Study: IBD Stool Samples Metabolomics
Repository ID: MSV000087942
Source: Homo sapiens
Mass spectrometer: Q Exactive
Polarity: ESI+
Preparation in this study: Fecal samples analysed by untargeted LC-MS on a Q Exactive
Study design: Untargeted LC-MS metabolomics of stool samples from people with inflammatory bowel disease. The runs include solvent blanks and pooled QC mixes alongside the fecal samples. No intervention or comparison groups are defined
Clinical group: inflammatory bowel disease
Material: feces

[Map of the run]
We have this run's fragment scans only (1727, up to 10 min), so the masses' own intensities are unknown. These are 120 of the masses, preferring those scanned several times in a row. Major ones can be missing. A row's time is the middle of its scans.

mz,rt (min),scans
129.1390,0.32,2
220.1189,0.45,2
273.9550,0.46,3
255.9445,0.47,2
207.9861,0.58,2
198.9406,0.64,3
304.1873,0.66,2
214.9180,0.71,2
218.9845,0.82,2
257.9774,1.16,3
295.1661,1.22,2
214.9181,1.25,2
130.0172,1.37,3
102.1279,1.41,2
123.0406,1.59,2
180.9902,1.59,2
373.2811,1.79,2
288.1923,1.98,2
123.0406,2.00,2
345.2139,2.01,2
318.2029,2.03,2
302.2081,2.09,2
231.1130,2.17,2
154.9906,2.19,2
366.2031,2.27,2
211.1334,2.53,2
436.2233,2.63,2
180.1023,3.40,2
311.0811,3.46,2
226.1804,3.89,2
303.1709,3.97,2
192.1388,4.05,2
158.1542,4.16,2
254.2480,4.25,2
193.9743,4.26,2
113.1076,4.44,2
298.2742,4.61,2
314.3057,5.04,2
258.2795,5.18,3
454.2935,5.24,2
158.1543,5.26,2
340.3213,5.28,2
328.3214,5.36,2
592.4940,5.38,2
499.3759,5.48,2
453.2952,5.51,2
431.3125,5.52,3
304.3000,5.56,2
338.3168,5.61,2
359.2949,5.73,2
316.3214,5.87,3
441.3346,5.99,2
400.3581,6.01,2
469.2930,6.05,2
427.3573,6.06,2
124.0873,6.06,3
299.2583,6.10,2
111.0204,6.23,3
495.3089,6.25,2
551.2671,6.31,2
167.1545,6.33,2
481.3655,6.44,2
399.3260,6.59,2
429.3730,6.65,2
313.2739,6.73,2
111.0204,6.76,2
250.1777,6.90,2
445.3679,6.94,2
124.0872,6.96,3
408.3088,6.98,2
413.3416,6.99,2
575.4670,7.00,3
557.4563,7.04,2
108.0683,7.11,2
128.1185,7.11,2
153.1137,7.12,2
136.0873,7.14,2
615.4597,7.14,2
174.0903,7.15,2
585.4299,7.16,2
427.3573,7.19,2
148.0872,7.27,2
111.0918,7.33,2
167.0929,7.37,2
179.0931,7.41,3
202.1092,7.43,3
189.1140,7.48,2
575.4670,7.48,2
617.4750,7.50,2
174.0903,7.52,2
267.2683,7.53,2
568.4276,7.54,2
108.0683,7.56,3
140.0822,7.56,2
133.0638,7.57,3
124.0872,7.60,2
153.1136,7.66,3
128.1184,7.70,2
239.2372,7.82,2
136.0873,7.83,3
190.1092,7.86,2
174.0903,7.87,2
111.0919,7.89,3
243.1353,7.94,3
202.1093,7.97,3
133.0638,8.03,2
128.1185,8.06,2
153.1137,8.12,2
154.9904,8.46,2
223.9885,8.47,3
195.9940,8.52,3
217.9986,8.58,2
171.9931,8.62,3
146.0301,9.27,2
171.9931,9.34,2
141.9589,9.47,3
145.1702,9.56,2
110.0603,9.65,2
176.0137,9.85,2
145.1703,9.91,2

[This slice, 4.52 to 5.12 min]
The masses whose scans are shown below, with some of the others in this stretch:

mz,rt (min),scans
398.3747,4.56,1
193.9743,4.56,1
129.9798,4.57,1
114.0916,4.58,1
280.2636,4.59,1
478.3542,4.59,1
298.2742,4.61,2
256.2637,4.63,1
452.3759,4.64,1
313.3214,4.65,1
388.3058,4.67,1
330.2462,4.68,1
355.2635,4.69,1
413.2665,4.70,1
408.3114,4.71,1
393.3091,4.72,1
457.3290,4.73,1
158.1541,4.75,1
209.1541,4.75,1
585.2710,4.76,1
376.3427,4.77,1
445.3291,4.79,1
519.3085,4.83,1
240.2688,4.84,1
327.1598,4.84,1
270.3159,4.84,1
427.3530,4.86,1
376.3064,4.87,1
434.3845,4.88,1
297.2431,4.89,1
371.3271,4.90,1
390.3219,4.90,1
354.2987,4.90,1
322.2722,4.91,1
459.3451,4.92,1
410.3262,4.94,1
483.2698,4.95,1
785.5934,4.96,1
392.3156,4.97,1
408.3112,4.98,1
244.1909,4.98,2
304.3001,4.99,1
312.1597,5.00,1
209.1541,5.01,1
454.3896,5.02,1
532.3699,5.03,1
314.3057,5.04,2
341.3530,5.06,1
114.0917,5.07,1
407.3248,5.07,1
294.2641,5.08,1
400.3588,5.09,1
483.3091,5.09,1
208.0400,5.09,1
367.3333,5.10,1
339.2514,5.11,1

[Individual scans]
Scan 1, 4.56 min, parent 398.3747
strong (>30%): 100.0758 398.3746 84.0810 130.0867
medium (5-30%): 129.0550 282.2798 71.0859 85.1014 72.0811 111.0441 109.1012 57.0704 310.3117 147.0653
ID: Fragments with one fitting formula: 130.0867 C6H12NO2+, 129.0550 C6H9O3+, 100.0758 C5H10NO+, 84.0810 C5H10N+, 71.0859 C5H11+. Commonly read as 84.0810 (lysine or pipecolate immonium), though other structures fit. Formula candidates: C23H48N3O2+ 0.49. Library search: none.

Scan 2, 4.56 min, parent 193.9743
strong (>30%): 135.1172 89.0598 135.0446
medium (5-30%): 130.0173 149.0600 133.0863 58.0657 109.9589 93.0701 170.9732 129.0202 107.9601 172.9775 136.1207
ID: No formula scored well. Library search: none.

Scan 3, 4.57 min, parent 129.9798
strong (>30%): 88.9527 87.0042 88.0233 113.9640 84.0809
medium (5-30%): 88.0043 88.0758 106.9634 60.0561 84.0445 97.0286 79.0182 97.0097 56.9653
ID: No formula scored well. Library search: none.

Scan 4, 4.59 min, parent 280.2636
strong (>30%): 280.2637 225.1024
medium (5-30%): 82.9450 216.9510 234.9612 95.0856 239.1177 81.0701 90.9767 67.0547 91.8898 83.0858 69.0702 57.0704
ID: Fragment formulas: 95.0856 C7H11+, 83.0858 C6H11+, 81.0701 C6H9+, 67.0547 C5H7+. Best ion formula, uncertain: C18H34NO+.

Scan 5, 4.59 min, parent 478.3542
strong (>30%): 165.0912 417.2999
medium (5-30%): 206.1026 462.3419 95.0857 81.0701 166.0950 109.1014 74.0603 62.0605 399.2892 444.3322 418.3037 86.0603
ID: Fragments with one fitting formula: 109.1014 C8H13+, 95.0857 C7H11+, 81.0701 C6H9+, 74.0603 C3H8NO+, 62.0605 C2H8NO+. Formula candidates: C28H48NO5+ 0.44. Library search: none.

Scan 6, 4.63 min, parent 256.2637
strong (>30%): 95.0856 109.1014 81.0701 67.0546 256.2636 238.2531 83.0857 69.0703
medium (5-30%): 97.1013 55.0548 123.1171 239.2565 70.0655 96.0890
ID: The ion is C16H34NO+. Estimated probability 1.00.

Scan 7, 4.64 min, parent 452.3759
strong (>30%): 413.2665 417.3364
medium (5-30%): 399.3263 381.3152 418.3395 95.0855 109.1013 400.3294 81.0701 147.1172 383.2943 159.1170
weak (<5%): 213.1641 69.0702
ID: Fragments: 417.3364 C27H45O3+, 399.3263 C27H43O2+, 381.3152 C27H41O+, 109.1013 C8H13+, 95.0855 C7H11+, 81.0701 C6H9+. Best ion formula, uncertain: C27H50NO4+. Some main peaks are unassigned, so the spectrum may be mixed.

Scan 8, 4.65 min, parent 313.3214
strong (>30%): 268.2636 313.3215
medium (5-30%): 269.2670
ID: Precursor loses C2H7N to 268.2636. Likely N-[3-(dimethylamino)propyl]tetradecanamide, CCCCCCCCCCCCCC(=O)NCCCN(C)C or a close isomer (C19H40N2O, [M+H]+). Estimated probability 0.80. Likely class: Fatty Acyls.

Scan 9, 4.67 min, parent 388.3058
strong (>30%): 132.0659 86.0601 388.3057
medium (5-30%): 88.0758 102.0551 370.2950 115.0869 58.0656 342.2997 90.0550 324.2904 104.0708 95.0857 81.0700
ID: Assigned ions: 132.0659 C5H10NO3+, 86.0601 C4H8NO+. Likely formula C21H41NO5 ([M+H]+, ion C21H42NO5+). Estimated probability 0.82.

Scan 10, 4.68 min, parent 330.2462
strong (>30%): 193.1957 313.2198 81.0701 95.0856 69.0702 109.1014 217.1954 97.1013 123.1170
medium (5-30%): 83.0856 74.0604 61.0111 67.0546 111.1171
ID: Precursor ion composition C18H36NO2S+; no structure assigned.

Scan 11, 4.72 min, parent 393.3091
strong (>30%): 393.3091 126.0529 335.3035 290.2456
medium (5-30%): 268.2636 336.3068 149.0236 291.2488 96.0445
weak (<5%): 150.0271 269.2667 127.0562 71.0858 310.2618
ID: Assigned ions: 335.3035 C19H40N2NaO+, 290.2456 C17H33NNaO+, 268.2636 C17H34NO+, 126.0529 C4H9NNaO2+, 96.0445 C5H6NO+, 71.0858 C5H11+. Likely Myristamidopropyl betaine, CCCCCCCCCCCCCC(=O)NCCC[N+](C)(C)CC(=O)[O-] or a close isomer (C21H42N2O3, [M+Na]+). Estimated probability 0.71. Likely class: Carboxylic acids and derivatives.

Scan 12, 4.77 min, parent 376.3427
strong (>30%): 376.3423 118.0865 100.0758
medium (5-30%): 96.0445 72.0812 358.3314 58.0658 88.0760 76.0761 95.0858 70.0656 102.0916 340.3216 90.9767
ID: Best ion formula, uncertain: C21H46NO4+. Estimated probability 0.80.

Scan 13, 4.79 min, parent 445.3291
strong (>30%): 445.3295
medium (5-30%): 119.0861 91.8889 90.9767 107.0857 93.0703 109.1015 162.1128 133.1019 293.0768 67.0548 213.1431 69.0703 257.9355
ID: Fragments with one fitting formula: 162.1128 C7H16NO3+, 119.0861 C9H11+, 109.1015 C8H13+, 107.0857 C8H11+, 93.0703 C7H9+. No formula scored well. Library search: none.

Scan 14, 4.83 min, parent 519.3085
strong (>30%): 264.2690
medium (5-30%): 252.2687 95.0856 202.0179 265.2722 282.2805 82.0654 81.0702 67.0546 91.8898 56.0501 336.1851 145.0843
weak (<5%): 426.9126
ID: Fragments: 282.2805 C18H36NO+, 264.2690 C18H34N+, 252.2687 C17H34N+, 202.0179 C7H8NO4S+, 95.0856 C7H11+, 82.0654 C5H8N+. Best ion formula, uncertain: C25H47N2O7S+. Estimated probability 0.57.

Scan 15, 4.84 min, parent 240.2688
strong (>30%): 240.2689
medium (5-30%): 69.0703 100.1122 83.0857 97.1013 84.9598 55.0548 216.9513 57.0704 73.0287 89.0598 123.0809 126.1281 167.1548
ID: Fragment formulas: 100.1122 C6H14N+, 97.1013 C7H13+, 83.0857 C6H11+, 69.0703 C5H9+. The ion is C16H34N+. Estimated probability 0.96.

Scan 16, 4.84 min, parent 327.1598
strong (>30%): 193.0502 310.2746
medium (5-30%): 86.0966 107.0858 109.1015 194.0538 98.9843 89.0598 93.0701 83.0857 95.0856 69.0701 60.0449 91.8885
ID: Fragments with one fitting formula: 109.1015 C8H13+, 107.0858 C8H11+, 93.0701 C7H9+, 89.0598 C4H9O2+, 86.0966 C5H12N+. Commonly read as 86.0966 (leucine or isoleucine immonium), though other structures fit. No formula scored well. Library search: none.

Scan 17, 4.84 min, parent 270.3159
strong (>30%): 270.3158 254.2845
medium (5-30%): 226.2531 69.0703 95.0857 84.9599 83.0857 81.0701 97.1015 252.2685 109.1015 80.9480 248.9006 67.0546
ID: The ion is C18H40N+. Estimated probability 0.99. Likely class: Organonitrogen compounds.

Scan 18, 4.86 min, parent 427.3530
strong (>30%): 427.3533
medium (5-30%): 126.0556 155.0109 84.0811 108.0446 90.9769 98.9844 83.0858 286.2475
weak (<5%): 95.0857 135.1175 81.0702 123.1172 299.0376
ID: Fragments with one fitting formula: 126.0556 C6H8NO2+, 108.0446 C6H6NO+, 95.0857 C7H11+, 84.0811 C5H10N+, 83.0858 C6H11+. Commonly read as 84.0811 (lysine or pipecolate immonium), though other structures fit. No formula scored well. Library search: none.

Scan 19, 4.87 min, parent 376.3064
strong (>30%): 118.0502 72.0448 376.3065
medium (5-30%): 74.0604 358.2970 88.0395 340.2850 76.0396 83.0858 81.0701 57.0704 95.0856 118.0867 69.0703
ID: Likely formula C20H41NO5 ([M+H]+, ion C20H42NO5+). Estimated probability 0.94. Likely class: Carboxylic acids and derivatives.
Candidates for C20H41NO5 [M+H]+, with the chance of each: CCCCCCCCCCCCCCC(O)C(O)C(CO)NCC(=O)O (in silico): 19% | something else: 81%

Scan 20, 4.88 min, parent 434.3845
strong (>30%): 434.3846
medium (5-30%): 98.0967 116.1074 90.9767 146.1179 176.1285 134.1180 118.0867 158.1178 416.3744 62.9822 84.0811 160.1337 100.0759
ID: Precursor loses H2O to 416.3744. Best ion formula, uncertain: C24H52NO5+. Estimated probability 0.53.

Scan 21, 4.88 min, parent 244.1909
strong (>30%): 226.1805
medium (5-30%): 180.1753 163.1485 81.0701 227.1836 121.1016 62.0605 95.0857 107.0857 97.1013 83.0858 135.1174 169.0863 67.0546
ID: Likely formula C13H25NO3 ([M+H]+, ion C13H26NO3+). Estimated probability 0.93. Likely class: Fatty Acyls.
Candidates for C13H25NO3 [M+H]+, with the chance of each: 13-amino-13-oxotridecanoic acid, NC(=O)CCCCCCCCCCCC(=O)O (in silico): 21% | something else: 79%

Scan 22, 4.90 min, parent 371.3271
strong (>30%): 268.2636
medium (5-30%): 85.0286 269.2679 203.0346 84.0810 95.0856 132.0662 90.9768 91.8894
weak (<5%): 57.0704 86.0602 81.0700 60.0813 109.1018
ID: Fragments: 268.2636 C17H34NO+, 85.0286 C4H5O2+, 84.0810 C5H10N+. The ion is C21H43N2O3+. Estimated probability 1.00. Likely class: Carboxylic acids and derivatives.

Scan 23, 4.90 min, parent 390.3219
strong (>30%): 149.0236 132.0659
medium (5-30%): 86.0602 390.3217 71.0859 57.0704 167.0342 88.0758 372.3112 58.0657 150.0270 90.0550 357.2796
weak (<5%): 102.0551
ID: Fragments: 132.0659 C5H10NO3+, 86.0602 C4H8NO+, 71.0859 C5H11+. Best ion formula, uncertain: C21H44NO5+.

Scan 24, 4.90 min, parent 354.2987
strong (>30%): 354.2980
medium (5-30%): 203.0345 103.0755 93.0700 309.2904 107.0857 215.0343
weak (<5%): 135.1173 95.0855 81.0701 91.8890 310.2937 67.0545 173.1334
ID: Fragments with one fitting formula: 135.1173 C10H15+, 107.0857 C8H11+, 103.0755 C5H11O2+, 95.0855 C7H11+, 93.0700 C7H9+. No formula scored well. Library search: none.

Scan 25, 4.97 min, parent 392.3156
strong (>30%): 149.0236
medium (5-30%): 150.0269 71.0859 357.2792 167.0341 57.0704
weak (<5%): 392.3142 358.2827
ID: The ion is C24H42NO3+. Estimated probability 0.94.

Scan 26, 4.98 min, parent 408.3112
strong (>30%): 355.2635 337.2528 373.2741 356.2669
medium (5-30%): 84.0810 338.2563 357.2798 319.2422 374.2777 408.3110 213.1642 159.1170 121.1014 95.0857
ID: Assigned product ions: 373.2741 C24H37O3+, 355.2635 C24H35O2+, 337.2528 C24H33O+, 319.2422 C24H31+. The ion is C24H42NO4+. Estimated probability 1.00. Likely class: Steroids and steroid derivatives.

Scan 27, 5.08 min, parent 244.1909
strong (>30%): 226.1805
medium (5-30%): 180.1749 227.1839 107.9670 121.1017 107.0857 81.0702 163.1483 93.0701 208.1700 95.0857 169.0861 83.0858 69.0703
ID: Peaks explained: 226.1805 C13H24NO2+, 180.1749 C12H22N+, 121.1017 C9H13+, 107.0857 C8H11+. The ion is C13H26NO3+. Estimated probability 0.99.

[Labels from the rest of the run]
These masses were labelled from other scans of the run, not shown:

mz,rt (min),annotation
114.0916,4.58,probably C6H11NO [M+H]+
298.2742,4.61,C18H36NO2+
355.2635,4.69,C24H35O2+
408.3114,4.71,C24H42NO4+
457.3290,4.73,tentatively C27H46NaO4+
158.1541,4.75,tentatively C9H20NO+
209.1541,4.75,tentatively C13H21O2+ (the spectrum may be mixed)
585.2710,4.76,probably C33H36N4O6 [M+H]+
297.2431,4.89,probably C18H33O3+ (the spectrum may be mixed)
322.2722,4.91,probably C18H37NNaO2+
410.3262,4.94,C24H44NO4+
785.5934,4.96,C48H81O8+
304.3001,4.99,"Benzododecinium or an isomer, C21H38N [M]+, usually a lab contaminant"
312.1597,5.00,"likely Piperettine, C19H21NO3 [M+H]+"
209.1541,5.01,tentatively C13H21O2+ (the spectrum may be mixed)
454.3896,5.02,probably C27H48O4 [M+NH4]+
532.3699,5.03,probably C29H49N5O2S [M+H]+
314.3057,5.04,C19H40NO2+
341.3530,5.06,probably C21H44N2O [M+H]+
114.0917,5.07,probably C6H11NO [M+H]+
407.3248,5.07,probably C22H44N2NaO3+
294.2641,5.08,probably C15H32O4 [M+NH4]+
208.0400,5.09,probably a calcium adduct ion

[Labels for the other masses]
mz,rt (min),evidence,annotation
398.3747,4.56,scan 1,unknown
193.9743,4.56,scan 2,unknown
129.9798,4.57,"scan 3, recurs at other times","unknown (perhaps background, or a peak's tail)"
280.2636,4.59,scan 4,tentatively C18H34NO+
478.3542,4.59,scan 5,unknown
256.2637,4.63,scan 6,C16H34NO+
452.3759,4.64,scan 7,tentatively C27H50NO4+ (the spectrum may be mixed)
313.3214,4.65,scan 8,"likely N-[3-(dimethylamino)propyl]tetradecanamide or an isomer, C19H40N2O [M+H]+, usually a lab contaminant"
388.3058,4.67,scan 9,probably C21H41NO5 [M+H]+
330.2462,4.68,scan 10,C18H36NO2S+
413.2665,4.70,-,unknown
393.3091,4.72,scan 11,"likely Myristamidopropyl betaine or an isomer, C21H42N2O3 [M+Na]+, usually a lab contaminant"
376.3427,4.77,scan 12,tentatively C21H46NO4+
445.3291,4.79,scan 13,unknown
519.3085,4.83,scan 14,tentatively C25H47N2O7S+
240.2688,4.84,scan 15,C16H34N+
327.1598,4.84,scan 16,unknown
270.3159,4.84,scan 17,C18H40N+
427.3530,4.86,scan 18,unknown
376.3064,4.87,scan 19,probably C20H41NO5 [M+H]+
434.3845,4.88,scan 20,tentatively C24H52NO5+
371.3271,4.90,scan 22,C21H43N2O3+
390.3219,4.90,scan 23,tentatively C21H44NO5+
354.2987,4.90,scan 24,unknown
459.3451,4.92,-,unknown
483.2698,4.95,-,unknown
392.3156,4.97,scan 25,C24H42NO3+
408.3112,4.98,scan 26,C24H42NO4+
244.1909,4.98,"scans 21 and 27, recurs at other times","probably C13H25NO3 [M+H]+ (perhaps background, or a peak's tail)"
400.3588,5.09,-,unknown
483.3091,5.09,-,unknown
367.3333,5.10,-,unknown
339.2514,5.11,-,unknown